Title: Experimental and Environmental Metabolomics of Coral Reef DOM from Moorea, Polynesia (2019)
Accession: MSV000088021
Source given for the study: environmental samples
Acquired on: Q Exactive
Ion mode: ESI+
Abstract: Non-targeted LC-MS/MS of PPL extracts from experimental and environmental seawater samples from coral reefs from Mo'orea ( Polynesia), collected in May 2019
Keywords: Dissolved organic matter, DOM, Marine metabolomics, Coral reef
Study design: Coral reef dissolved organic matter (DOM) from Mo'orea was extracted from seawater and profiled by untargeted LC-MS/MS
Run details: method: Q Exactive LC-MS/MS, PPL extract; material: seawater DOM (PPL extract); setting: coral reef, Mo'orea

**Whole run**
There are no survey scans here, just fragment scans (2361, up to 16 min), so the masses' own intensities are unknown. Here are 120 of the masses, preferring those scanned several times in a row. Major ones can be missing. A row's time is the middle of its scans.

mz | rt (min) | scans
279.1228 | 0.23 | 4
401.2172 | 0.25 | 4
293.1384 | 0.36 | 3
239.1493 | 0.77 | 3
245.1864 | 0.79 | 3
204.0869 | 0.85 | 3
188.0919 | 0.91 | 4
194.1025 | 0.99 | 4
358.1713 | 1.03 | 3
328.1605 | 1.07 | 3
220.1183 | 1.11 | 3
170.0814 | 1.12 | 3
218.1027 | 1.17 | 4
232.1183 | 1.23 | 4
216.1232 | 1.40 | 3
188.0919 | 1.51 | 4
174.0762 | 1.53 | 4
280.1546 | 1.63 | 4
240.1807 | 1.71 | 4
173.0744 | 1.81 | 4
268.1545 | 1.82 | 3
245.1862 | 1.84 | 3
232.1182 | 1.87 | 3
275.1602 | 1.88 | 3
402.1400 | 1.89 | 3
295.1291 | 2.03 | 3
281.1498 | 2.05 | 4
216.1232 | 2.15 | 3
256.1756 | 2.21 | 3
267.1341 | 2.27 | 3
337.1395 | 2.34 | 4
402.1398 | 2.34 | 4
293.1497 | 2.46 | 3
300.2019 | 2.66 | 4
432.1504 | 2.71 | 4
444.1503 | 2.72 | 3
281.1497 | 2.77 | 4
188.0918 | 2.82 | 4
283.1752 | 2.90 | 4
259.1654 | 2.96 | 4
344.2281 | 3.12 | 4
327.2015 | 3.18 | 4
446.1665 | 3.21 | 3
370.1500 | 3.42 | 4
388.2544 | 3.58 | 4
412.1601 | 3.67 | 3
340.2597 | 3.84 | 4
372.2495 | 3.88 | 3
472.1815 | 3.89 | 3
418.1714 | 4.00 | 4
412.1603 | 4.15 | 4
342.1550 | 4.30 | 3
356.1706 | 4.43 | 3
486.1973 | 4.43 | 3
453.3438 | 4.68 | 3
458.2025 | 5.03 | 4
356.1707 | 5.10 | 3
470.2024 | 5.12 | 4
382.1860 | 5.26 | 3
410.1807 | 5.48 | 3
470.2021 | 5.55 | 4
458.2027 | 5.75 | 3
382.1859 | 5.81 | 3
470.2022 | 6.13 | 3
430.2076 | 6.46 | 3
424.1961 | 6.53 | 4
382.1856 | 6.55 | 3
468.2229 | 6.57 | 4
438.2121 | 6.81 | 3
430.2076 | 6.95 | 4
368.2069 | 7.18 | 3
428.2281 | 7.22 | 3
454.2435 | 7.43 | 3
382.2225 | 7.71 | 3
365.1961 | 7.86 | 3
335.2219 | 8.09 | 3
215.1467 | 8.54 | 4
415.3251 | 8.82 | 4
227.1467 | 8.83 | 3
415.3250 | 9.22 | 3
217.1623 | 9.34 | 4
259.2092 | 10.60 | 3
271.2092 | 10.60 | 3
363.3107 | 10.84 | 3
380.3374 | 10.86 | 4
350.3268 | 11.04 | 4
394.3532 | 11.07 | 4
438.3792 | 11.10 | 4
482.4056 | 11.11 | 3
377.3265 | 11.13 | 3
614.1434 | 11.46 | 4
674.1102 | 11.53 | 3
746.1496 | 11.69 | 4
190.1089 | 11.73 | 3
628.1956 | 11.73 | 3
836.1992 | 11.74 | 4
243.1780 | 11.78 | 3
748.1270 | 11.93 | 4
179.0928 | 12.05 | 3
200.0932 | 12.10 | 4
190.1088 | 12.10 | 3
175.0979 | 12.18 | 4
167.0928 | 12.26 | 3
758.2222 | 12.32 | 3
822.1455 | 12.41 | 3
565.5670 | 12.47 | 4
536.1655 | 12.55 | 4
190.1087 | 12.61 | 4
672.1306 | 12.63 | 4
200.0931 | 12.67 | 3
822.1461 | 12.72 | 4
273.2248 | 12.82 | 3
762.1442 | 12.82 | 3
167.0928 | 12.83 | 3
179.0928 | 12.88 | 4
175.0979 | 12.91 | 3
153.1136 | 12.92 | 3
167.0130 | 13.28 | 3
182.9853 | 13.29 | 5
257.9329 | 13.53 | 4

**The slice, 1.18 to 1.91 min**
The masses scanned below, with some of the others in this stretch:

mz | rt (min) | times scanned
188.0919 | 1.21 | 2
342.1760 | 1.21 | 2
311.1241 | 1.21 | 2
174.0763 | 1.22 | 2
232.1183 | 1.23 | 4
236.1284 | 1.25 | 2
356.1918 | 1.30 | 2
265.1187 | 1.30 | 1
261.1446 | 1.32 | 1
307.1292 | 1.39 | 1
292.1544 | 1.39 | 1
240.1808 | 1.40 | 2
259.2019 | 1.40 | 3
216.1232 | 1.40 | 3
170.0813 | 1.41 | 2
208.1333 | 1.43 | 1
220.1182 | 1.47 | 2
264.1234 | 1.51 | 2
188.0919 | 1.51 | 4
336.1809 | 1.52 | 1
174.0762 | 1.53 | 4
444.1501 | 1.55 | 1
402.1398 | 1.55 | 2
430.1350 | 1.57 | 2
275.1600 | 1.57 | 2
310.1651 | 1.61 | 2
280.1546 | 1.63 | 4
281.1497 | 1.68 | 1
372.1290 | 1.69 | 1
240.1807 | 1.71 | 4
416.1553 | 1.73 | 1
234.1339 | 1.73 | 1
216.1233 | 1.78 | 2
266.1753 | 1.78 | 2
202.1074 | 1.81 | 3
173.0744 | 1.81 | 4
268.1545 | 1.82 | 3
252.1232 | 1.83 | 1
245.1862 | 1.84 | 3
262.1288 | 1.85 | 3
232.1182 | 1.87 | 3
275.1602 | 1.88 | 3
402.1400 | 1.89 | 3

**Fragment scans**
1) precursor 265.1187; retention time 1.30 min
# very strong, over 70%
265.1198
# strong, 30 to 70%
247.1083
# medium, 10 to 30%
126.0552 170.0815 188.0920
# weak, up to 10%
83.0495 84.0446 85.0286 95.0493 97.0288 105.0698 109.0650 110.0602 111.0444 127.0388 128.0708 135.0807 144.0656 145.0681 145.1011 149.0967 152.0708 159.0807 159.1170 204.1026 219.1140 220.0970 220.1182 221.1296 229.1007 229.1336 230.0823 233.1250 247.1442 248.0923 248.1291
Composition C13H17N2O4+; not identified further. Confidence 0.99.
Peak formulas, by exact mass: 265.1198: precursor; 248.0923: C13H14NO4+; 247.1083: C13H15N2O3+; 230.0823: C13H12NO3+; 221.1296: C12H17N2O2+; 220.0970: C12H14NO3+; 219.1140: C12H15N2O2+; 204.1026: C12H14NO2+; 188.0920: C8H14NO4+; 170.0815: C8H12NO3+; 159.1170: C12H15+; 159.0807: C11H11O+; 152.0708: C8H10NO2+; 149.0967: C10H13O+; 145.1011: C11H13+; 144.0656: C6H10NO3+; 135.0807: C9H11O+; 128.0708: C6H10NO2+; 127.0388: C6H7O3+; 126.0552: C6H8NO2+; 111.0444: C6H7O2+; 110.0602: C6H8NO+; 109.0650: C7H9O+; 105.0698: C8H9+; 97.0288: C5H5O2+; 95.0493: C6H7O+; 85.0286: C4H5O2+; 84.0446: C4H6NO+; 83.0495: C5H7O+

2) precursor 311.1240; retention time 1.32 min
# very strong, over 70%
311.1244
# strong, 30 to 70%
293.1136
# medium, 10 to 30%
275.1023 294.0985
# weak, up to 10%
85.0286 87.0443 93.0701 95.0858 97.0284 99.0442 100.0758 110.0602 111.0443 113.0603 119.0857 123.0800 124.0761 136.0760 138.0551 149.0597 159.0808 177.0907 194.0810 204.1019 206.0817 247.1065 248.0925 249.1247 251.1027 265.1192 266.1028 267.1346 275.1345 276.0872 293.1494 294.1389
Likely formula C14H18N2O6 ([M+H]+, ion C14H19N2O6+). Confidence 0.84.
Peak formulas, by exact mass: 311.1244: precursor; 294.0985: C14H16NO6+; 293.1136: C14H17N2O5+; 276.0872: C14H14NO5+; 275.1023: C14H15N2O4+; 267.1346: C13H19N2O4+; 266.1028: C13H16NO5+; 265.1192: C13H17N2O4+; 251.1027: C12H15N2O4+; 248.0925: C13H14NO4+; 206.0817: C11H12NO3+; 204.1019: C12H14NO2+; 194.0810: C10H12NO3+; 177.0907: C11H13O2+; 159.0808: C11H11O+; 149.0597: C9H9O2+; 138.0551: C7H8NO2+; 136.0760: C8H10NO+; 124.0761: C7H10NO+; 123.0800: C8H11O+; 119.0857: C9H11+; 113.0603: C6H9O2+; 111.0443: C6H7O2+; 110.0602: C6H8NO+; 100.0758: C5H10NO+; 99.0442: C5H7O2+; 97.0284: C5H5O2+; 95.0858: C7H11+; 93.0701: C7H9+; 87.0443: C4H7O2+; 85.0286: C4H5O2+

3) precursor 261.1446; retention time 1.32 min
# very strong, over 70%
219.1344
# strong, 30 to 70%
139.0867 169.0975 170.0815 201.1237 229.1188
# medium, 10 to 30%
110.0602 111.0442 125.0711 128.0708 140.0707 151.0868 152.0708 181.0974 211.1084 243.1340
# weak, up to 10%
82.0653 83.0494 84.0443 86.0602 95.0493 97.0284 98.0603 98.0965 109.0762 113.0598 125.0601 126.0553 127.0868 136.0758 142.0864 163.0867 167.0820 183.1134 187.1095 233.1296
Composition C11H21N2O5+; not identified further. Confidence 0.98.
Peak formulas, by exact mass: 243.1340: C11H19N2O4+; 229.1188: C10H17N2O4+; 219.1344: C9H19N2O4+; 211.1084: C10H15N2O3+; 201.1237: C9H17N2O3+; 183.1134: C9H15N2O2+; 181.0974: C9H13N2O2+; 170.0815: C8H12NO3+; 169.0975: C8H13N2O2+; 167.0820: C8H11N2O2+; 163.0867: C9H11N2O+; 152.0708: C8H10NO2+; 151.0868: C8H11N2O+; 142.0864: C7H12NO2+; 140.0707: C7H10NO2+; 139.0867: C7H11N2O+; 136.0758: C8H10NO+; 128.0708: C6H10NO2+; 127.0868: C6H11N2O+; 126.0553: C6H8NO2+; 125.0711: C6H9N2O+; 125.0601: C7H9O2+; 113.0598: C6H9O2+; 111.0442: C6H7O2+; 110.0602: C6H8NO+; 109.0762: C6H9N2+; 98.0965: C6H12N+; 98.0603: C5H8NO+; 97.0284: C5H5O2+; 95.0493: C6H7O+; 86.0602: C4H8NO+; 84.0443: C4H6NO+; 83.0494: C5H7O+; 82.0653: C5H8N+

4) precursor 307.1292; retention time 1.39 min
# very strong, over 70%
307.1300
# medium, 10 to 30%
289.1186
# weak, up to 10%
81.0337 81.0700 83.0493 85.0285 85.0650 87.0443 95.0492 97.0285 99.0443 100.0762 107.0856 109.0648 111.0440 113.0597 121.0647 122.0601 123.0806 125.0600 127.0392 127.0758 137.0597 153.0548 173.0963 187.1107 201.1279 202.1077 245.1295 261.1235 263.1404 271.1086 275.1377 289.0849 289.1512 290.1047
Composition C15H19N2O5+; not identified further. Confidence 0.98.
Peak formulas, by exact mass: 307.1300: precursor; 289.1186: C15H17N2O4+; 271.1086: C15H15N2O3+; 261.1235: C14H17N2O3+; 245.1295: C14H17N2O2+; 202.1077: C9H16NO4+; 201.1279: C14H17O+; 173.0963: C12H13O+; 153.0548: C8H9O3+; 137.0597: C8H9O2+; 127.0758: C7H11O2+; 127.0392: C6H7O3+; 125.0600: C7H9O2+; 123.0806: C8H11O+; 122.0601: C7H8NO+; 121.0647: C8H9O+; 113.0597: C6H9O2+; 111.0440: C6H7O2+; 109.0648: C7H9O+; 107.0856: C8H11+; 100.0762: C5H10NO+; 99.0443: C5H7O2+; 97.0285: C5H5O2+; 95.0492: C6H7O+; 87.0443: C4H7O2+; 85.0650: C5H9O+; 85.0285: C4H5O2+; 83.0493: C5H7O+; 81.0700: C6H9+; 81.0337: C5H5O+

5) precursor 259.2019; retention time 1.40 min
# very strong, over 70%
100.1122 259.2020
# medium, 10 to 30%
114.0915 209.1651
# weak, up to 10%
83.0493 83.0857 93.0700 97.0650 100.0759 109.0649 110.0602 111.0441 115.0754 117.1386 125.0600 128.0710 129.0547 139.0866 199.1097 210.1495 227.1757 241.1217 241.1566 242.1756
Likely formula C13H26N2O3 ([M+H]+, ion C13H27N2O3+). Confidence 0.98. Likely class: Fatty Acyls.
Possible structures for C13H26N2O3 [M+H]+ (probability): methyl 6-(6-aminohexylamino)-6-oxohexanoate, COC(=O)CCCCC(=O)NCCCCCCN (0.45); 7-(6-aminohexylamino)-7-oxoheptanoic acid, NCCCCCCNC(=O)CCCCCC(=O)O (0.18); not listed (0.37)
Peak formulas, by exact mass: 259.2020: precursor; 242.1756: C13H24NO3+; 227.1757: C12H23N2O2+; 210.1495: C12H20NO2+; 209.1651: C12H21N2O+; 129.0547: C6H9O3+; 117.1386: C6H17N2+; 114.0915: C6H12NO+; 111.0441: C6H7O2+; 100.1122: C6H14N+; 83.0857: C6H11+

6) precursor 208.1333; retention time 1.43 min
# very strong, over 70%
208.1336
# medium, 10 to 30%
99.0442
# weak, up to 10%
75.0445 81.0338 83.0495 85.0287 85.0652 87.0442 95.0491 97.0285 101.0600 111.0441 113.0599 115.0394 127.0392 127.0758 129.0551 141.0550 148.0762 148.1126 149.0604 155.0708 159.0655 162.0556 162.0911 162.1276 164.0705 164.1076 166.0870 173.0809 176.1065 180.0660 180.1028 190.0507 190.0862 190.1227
Composition C12H18NO2+; not identified further. Confidence 0.98.
Peak formulas, by exact mass: 208.1336: precursor; 190.1227: C12H16NO+; 180.1028: C10H14NO2+; 176.1065: C11H14NO+; 166.0870: C9H12NO2+; 164.1076: C10H14NO+; 164.0705: C9H10NO2+; 162.1276: C11H16N+; 162.0911: C10H12NO+; 149.0604: C9H9O2+; 148.1126: C10H14N+; 148.0762: C9H10NO+; 127.0758: C7H11O2+; 113.0599: C6H9O2+; 111.0441: C6H7O2+; 101.0600: C5H9O2+; 99.0442: C5H7O2+; 97.0285: C5H5O2+; 95.0491: C6H7O+; 87.0442: C4H7O2+; 85.0652: C5H9O+; 85.0287: C4H5O2+; 83.0495: C5H7O+; 81.0338: C5H5O+; 75.0445: C3H7O2+

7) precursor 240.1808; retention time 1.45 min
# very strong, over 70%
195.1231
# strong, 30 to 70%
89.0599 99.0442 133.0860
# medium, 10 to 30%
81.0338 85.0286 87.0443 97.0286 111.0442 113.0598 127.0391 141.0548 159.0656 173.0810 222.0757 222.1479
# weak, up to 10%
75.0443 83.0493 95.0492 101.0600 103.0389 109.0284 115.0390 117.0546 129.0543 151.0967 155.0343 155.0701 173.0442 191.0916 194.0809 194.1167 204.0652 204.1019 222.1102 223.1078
Likely formula C10H22O5 ([M+NH4]+, ion C10H26NO5+). Confidence 0.91.
Peak formulas, by exact mass: 195.1231: C8H19O5+; 151.0967: C6H15O4+; 129.0543: C6H9O3+; 115.0390: C5H7O3+; 113.0598: C6H9O2+; 111.0442: C6H7O2+; 103.0389: C4H7O3+; 101.0600: C5H9O2+; 99.0442: C5H7O2+; 97.0286: C5H5O2+; 95.0492: C6H7O+; 89.0599: C4H9O2+; 87.0443: C4H7O2+; 85.0286: C4H5O2+; 83.0493: C5H7O+; 81.0338: C5H5O+

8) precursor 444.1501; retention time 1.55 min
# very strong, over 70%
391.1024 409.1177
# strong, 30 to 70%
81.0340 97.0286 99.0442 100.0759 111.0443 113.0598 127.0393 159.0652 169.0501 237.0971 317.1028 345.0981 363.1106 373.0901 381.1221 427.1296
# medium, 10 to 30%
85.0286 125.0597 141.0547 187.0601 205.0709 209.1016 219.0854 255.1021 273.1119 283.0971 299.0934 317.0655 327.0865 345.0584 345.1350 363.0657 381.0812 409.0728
Composition C19H26NO11+; not identified further. Confidence 1.00.
Peak formulas, by exact mass: 391.1024: C19H19O9+; 381.0812: C17H17O10+; 345.0981: C18H17O7+; 327.0865: C18H15O6+; 317.1028: C17H17O6+; 317.0655: C16H13O7+; 283.0971: C17H15O4+; 273.1119: C16H17O4+; 255.1021: C16H15O3+; 237.0971: C9H17O7+; 209.1016: C8H17O6+; 205.0709: C8H13O6+; 187.0601: C8H11O5+; 169.0501: C8H9O4+; 159.0652: C7H11O4+; 141.0547: C7H9O3+; 127.0393: C6H7O3+; 125.0597: C7H9O2+; 113.0598: C6H9O2+; 111.0443: C6H7O2+; 99.0442: C5H7O2+; 97.0286: C5H5O2+; 85.0286: C4H5O2+; 81.0340: C5H5O+

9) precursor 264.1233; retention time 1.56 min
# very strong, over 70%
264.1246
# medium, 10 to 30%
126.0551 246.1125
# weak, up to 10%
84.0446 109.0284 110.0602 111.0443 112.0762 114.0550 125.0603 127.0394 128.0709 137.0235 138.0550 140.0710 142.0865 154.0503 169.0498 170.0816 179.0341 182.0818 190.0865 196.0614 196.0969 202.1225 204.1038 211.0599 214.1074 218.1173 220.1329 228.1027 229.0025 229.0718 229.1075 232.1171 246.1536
Composition C14H18NO4+; not identified further. Confidence 0.99.
Peak formulas, by exact mass: 264.1246: precursor; 246.1125: C14H16NO3+; 228.1027: C14H14NO2+; 220.1329: C13H18NO2+; 218.1173: C13H16NO2+; 214.1074: C10H16NO4+; 202.1225: C13H16NO+; 196.0969: C10H14NO3+; 196.0614: C9H10NO4+; 190.0865: C11H12NO2+; 182.0818: C9H12NO3+; 179.0341: C9H7O4+; 170.0816: C8H12NO3+; 169.0498: C8H9O4+; 154.0503: C7H8NO3+; 142.0865: C7H12NO2+; 140.0710: C7H10NO2+; 138.0550: C7H8NO2+; 137.0235: C7H5O3+; 128.0709: C6H10NO2+; 127.0394: C6H7O3+; 126.0551: C6H8NO2+; 125.0603: C7H9O2+; 114.0550: C5H8NO2+; 112.0762: C6H10NO+; 111.0443: C6H7O2+; 110.0602: C6H8NO+; 109.0284: C6H5O2+; 84.0446: C4H6NO+

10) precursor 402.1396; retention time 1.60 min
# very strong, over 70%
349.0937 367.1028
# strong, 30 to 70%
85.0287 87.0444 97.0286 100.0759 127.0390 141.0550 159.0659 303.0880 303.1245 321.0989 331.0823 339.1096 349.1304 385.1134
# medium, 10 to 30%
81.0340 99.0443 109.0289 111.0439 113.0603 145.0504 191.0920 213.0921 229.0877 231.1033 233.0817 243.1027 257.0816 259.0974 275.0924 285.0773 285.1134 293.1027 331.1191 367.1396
Composition C17H24NO10+; not identified further. Confidence 1.00.
Peak formulas, by exact mass: 385.1134: C17H21O10+; 367.1028: C17H19O9+; 331.0823: C17H15O7+; 293.1027: C15H17O6+; 275.0924: C15H15O5+; 259.0974: C15H15O4+; 257.0816: C15H13O4+; 243.1027: C15H15O3+; 233.0817: C13H13O4+; 213.0921: C14H13O2+; 191.0920: C8H15O5+; 159.0659: C7H11O4+; 145.0504: C6H9O4+; 141.0550: C7H9O3+; 127.0390: C6H7O3+; 113.0603: C6H9O2+; 111.0439: C6H7O2+; 109.0289: C6H5O2+; 99.0443: C5H7O2+; 97.0286: C5H5O2+; 87.0444: C4H7O2+; 85.0287: C4H5O2+; 81.0340: C5H5O+

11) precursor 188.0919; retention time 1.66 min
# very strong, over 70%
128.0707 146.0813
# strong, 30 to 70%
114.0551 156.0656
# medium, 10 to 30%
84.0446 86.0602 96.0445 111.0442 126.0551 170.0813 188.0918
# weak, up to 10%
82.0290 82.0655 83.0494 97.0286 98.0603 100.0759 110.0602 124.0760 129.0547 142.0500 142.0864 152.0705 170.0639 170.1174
Composition C8H14NO4+; not identified further. Confidence 1.00. Likely class: Organooxygen compounds.
Peak formulas, by exact mass: 188.0918: precursor; 170.0813: C8H12NO3+; 156.0656: C7H10NO3+; 146.0813: C6H12NO3+; 142.0864: C7H12NO2+; 129.0547: C6H9O3+; 128.0707: C6H10NO2+; 126.0551: C6H8NO2+; 114.0551: C5H8NO2+; 111.0442: C6H7O2+; 110.0602: C6H8NO+; 96.0445: C5H6NO+; 86.0602: C4H8NO+; 84.0446: C4H6NO+; 83.0494: C5H7O+; 82.0290: C4H4NO+

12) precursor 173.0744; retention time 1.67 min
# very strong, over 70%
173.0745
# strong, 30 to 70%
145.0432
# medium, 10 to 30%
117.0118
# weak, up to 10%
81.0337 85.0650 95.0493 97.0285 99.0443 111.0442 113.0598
Likely formula C7H12N2OS ([M+H]+, ion C7H13N2OS+). Confidence 0.95.
Peak formulas, by exact mass: 173.0745: precursor; 145.0432: C5H9N2OS+; 117.0118: C3H5N2OS+

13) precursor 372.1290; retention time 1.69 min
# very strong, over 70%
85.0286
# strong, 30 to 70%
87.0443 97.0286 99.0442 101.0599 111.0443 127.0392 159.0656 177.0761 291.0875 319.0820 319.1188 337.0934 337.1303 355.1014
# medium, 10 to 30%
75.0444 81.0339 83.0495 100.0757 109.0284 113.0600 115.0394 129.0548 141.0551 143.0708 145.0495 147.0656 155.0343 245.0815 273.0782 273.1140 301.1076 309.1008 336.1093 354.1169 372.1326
Composition C16H22NO9+; not identified further. Confidence 1.00.
Peak formulas, by exact mass: 372.1326: precursor; 336.1093: C16H18NO7+; 319.0820: C16H15O7+; 291.0875: C15H15O6+; 245.0815: C14H13O4+; 177.0761: C7H13O5+; 159.0656: C7H11O4+; 155.0343: C7H7O4+; 147.0656: C6H11O4+; 145.0495: C6H9O4+; 143.0708: C7H11O3+; 141.0551: C7H9O3+; 129.0548: C6H9O3+; 127.0392: C6H7O3+; 115.0394: C5H7O3+; 113.0600: C6H9O2+; 111.0443: C6H7O2+; 109.0284: C6H5O2+; 101.0599: C5H9O2+; 99.0442: C5H7O2+; 97.0286: C5H5O2+; 87.0443: C4H7O2+; 85.0286: C4H5O2+; 83.0495: C5H7O+; 81.0339: C5H5O+; 75.0444: C3H7O2+

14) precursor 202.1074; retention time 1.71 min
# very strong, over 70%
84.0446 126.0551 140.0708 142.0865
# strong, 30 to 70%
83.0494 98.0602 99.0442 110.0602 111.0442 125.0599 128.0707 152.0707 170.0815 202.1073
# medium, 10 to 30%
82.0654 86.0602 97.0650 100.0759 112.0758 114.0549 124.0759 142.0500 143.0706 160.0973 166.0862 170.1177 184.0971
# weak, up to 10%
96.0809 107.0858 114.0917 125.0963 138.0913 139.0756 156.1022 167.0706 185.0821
Composition C9H16NO4+; not identified further. Possibly formed in the source. Confidence 1.00.
Peak formulas, by exact mass: 202.1073: precursor; 184.0971: C9H14NO3+; 170.0815: C8H12NO3+; 167.0706: C9H11O3+; 166.0862: C9H12NO2+; 160.0973: C7H14NO3+; 156.1022: C8H14NO2+; 152.0707: C8H10NO2+; 143.0706: C7H11O3+; 142.0865: C7H12NO2+; 142.0500: C6H8NO3+; 140.0708: C7H10NO2+; 139.0756: C8H11O2+; 138.0913: C8H12NO+; 128.0707: C6H10NO2+; 126.0551: C6H8NO2+; 125.0963: C8H13O+; 125.0599: C7H9O2+; 124.0759: C7H10NO+; 114.0917: C6H12NO+; 114.0549: C5H8NO2+; 112.0758: C6H10NO+; 111.0442: C6H7O2+; 110.0602: C6H8NO+; 107.0858: C8H11+; 100.0759: C5H10NO+; 99.0442: C5H7O2+; 98.0602: C5H8NO+; 97.0650: C6H9O+; 96.0809: C6H10N+; 86.0602: C4H8NO+; 84.0446: C4H6NO+; 83.0494: C5H7O+; 82.0654: C5H8N+

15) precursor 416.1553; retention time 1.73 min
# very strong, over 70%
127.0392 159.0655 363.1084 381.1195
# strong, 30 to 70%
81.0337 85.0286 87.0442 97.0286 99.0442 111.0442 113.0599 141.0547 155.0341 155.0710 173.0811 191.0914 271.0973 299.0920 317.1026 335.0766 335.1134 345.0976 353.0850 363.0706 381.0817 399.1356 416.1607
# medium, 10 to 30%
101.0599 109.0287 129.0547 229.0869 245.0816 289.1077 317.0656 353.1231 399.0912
Likely formula C18H22O10 ([M+NH4]+, ion C18H26NO10+). Confidence 0.97.
Peak formulas, by exact mass: 381.1195: C18H21O9+; 363.1084: C18H19O8+; 353.1231: C17H21O8+; 345.0976: C18H17O7+; 335.1134: C17H19O7+; 335.0766: C16H15O8+; 317.1026: C17H17O6+; 317.0656: C16H13O7+; 299.0920: C17H15O5+; 289.1077: C16H17O5+; 271.0973: C16H15O4+; 191.0914: C8H15O5+; 173.0811: C8H13O4+; 159.0655: C7H11O4+; 155.0710: C8H11O3+; 155.0341: C7H7O4+; 141.0547: C7H9O3+; 129.0547: C6H9O3+; 127.0392: C6H7O3+; 113.0599: C6H9O2+; 111.0442: C6H7O2+; 109.0287: C6H5O2+; 101.0599: C5H9O2+; 99.0442: C5H7O2+; 97.0286: C5H5O2+; 87.0442: C4H7O2+; 85.0286: C4H5O2+; 81.0337: C5H5O+

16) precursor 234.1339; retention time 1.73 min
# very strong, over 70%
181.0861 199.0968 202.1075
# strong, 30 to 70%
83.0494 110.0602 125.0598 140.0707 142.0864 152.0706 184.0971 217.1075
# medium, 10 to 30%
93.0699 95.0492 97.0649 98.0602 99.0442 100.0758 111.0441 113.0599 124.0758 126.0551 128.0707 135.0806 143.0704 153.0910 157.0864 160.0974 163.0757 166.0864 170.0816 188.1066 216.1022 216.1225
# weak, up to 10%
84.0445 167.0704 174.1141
Likely formula C10H19NO5 ([M+H]+, ion C10H20NO5+). Confidence 0.90. Likely class: Organooxygen compounds.
Peak formulas, by exact mass: 217.1075: C10H17O5+; 216.1225: C10H18NO4+; 202.1075: C9H16NO4+; 199.0968: C10H15O4+; 184.0971: C9H14NO3+; 181.0861: C10H13O3+; 170.0816: C8H12NO3+; 167.0704: C9H11O3+; 166.0864: C9H12NO2+; 163.0757: C10H11O2+; 160.0974: C7H14NO3+; 157.0864: C8H13O3+; 153.0910: C9H13O2+; 152.0706: C8H10NO2+; 143.0704: C7H11O3+; 142.0864: C7H12NO2+; 140.0707: C7H10NO2+; 135.0806: C9H11O+; 128.0707: C6H10NO2+; 126.0551: C6H8NO2+; 125.0598: C7H9O2+; 124.0758: C7H10NO+; 113.0599: C6H9O2+; 111.0441: C6H7O2+; 110.0602: C6H8NO+; 100.0758: C5H10NO+; 99.0442: C5H7O2+; 98.0602: C5H8NO+; 97.0649: C6H9O+; 95.0492: C6H7O+; 93.0699: C7H9+; 84.0445: C4H6NO+; 83.0494: C5H7O+

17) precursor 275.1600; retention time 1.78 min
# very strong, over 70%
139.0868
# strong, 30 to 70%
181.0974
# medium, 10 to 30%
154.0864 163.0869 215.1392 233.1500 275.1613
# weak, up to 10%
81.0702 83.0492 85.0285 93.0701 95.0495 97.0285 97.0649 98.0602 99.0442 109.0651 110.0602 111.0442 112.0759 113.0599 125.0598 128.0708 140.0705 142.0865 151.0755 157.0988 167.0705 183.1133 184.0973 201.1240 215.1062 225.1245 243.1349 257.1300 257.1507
Composition C12H23N2O5+; not identified further. Confidence 0.95.
Peak formulas, by exact mass: 275.1613: precursor; 257.1507: C12H21N2O4+; 233.1500: C10H21N2O4+; 215.1392: C10H19N2O3+; 201.1240: C9H17N2O3+; 183.1133: C9H15N2O2+; 181.0974: C9H13N2O2+; 163.0869: C9H11N2O+; 154.0864: C8H12NO2+; 140.0705: C7H10NO2+; 139.0868: C7H11N2O+; 112.0759: C6H10NO+

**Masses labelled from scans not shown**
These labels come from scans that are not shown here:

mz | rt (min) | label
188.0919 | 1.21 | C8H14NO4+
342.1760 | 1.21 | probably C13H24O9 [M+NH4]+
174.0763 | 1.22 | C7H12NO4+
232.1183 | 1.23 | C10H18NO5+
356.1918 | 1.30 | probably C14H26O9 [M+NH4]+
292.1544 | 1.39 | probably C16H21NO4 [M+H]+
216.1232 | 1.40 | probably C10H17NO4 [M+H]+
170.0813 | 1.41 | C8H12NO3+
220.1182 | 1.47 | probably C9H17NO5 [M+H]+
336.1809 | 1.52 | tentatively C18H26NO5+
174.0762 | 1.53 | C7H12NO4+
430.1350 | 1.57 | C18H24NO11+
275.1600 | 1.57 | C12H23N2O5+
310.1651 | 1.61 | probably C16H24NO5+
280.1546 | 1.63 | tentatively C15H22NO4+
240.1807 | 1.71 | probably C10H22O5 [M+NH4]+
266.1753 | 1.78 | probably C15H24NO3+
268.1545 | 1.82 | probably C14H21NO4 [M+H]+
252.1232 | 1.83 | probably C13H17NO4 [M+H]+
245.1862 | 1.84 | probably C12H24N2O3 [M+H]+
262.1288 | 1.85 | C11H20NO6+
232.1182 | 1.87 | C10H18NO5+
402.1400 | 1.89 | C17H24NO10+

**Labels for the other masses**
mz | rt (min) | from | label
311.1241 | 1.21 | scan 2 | probably C14H18N2O6 [M+H]+
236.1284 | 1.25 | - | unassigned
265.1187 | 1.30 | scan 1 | C13H17N2O4+
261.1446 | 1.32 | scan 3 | C11H21N2O5+
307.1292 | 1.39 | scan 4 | C15H19N2O5+
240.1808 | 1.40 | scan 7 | probably C10H22O5 [M+NH4]+
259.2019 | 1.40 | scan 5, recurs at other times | probably C13H26N2O3 [M+H]+ (perhaps background, or a peak's tail)
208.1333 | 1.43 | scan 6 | C12H18NO2+
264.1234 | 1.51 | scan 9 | C14H18NO4+
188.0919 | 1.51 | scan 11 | C8H14NO4+
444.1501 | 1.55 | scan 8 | C19H26NO11+
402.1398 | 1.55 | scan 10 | C17H24NO10+
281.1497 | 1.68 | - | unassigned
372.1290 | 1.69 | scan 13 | C16H22NO9+
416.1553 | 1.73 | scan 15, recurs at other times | probably C18H22O10 [M+NH4]+ (perhaps background, or a peak's tail)
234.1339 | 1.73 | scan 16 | probably C10H19NO5 [M+H]+
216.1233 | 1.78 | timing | probably [M+H-H2O]+ of the molecule that gives 234.1339 (C10H19NO5)
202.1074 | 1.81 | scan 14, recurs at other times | C9H16NO4+ (perhaps background, or a peak's tail)
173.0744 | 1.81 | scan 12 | probably C7H12N2OS [M+H]+
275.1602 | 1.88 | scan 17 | C12H23N2O5+

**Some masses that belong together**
- At 1.73 min, 2 masses probably come from one molecule, C10H19NO5: 234.1339 [M+H]+ and 216.1233 [M+H-H2O]+.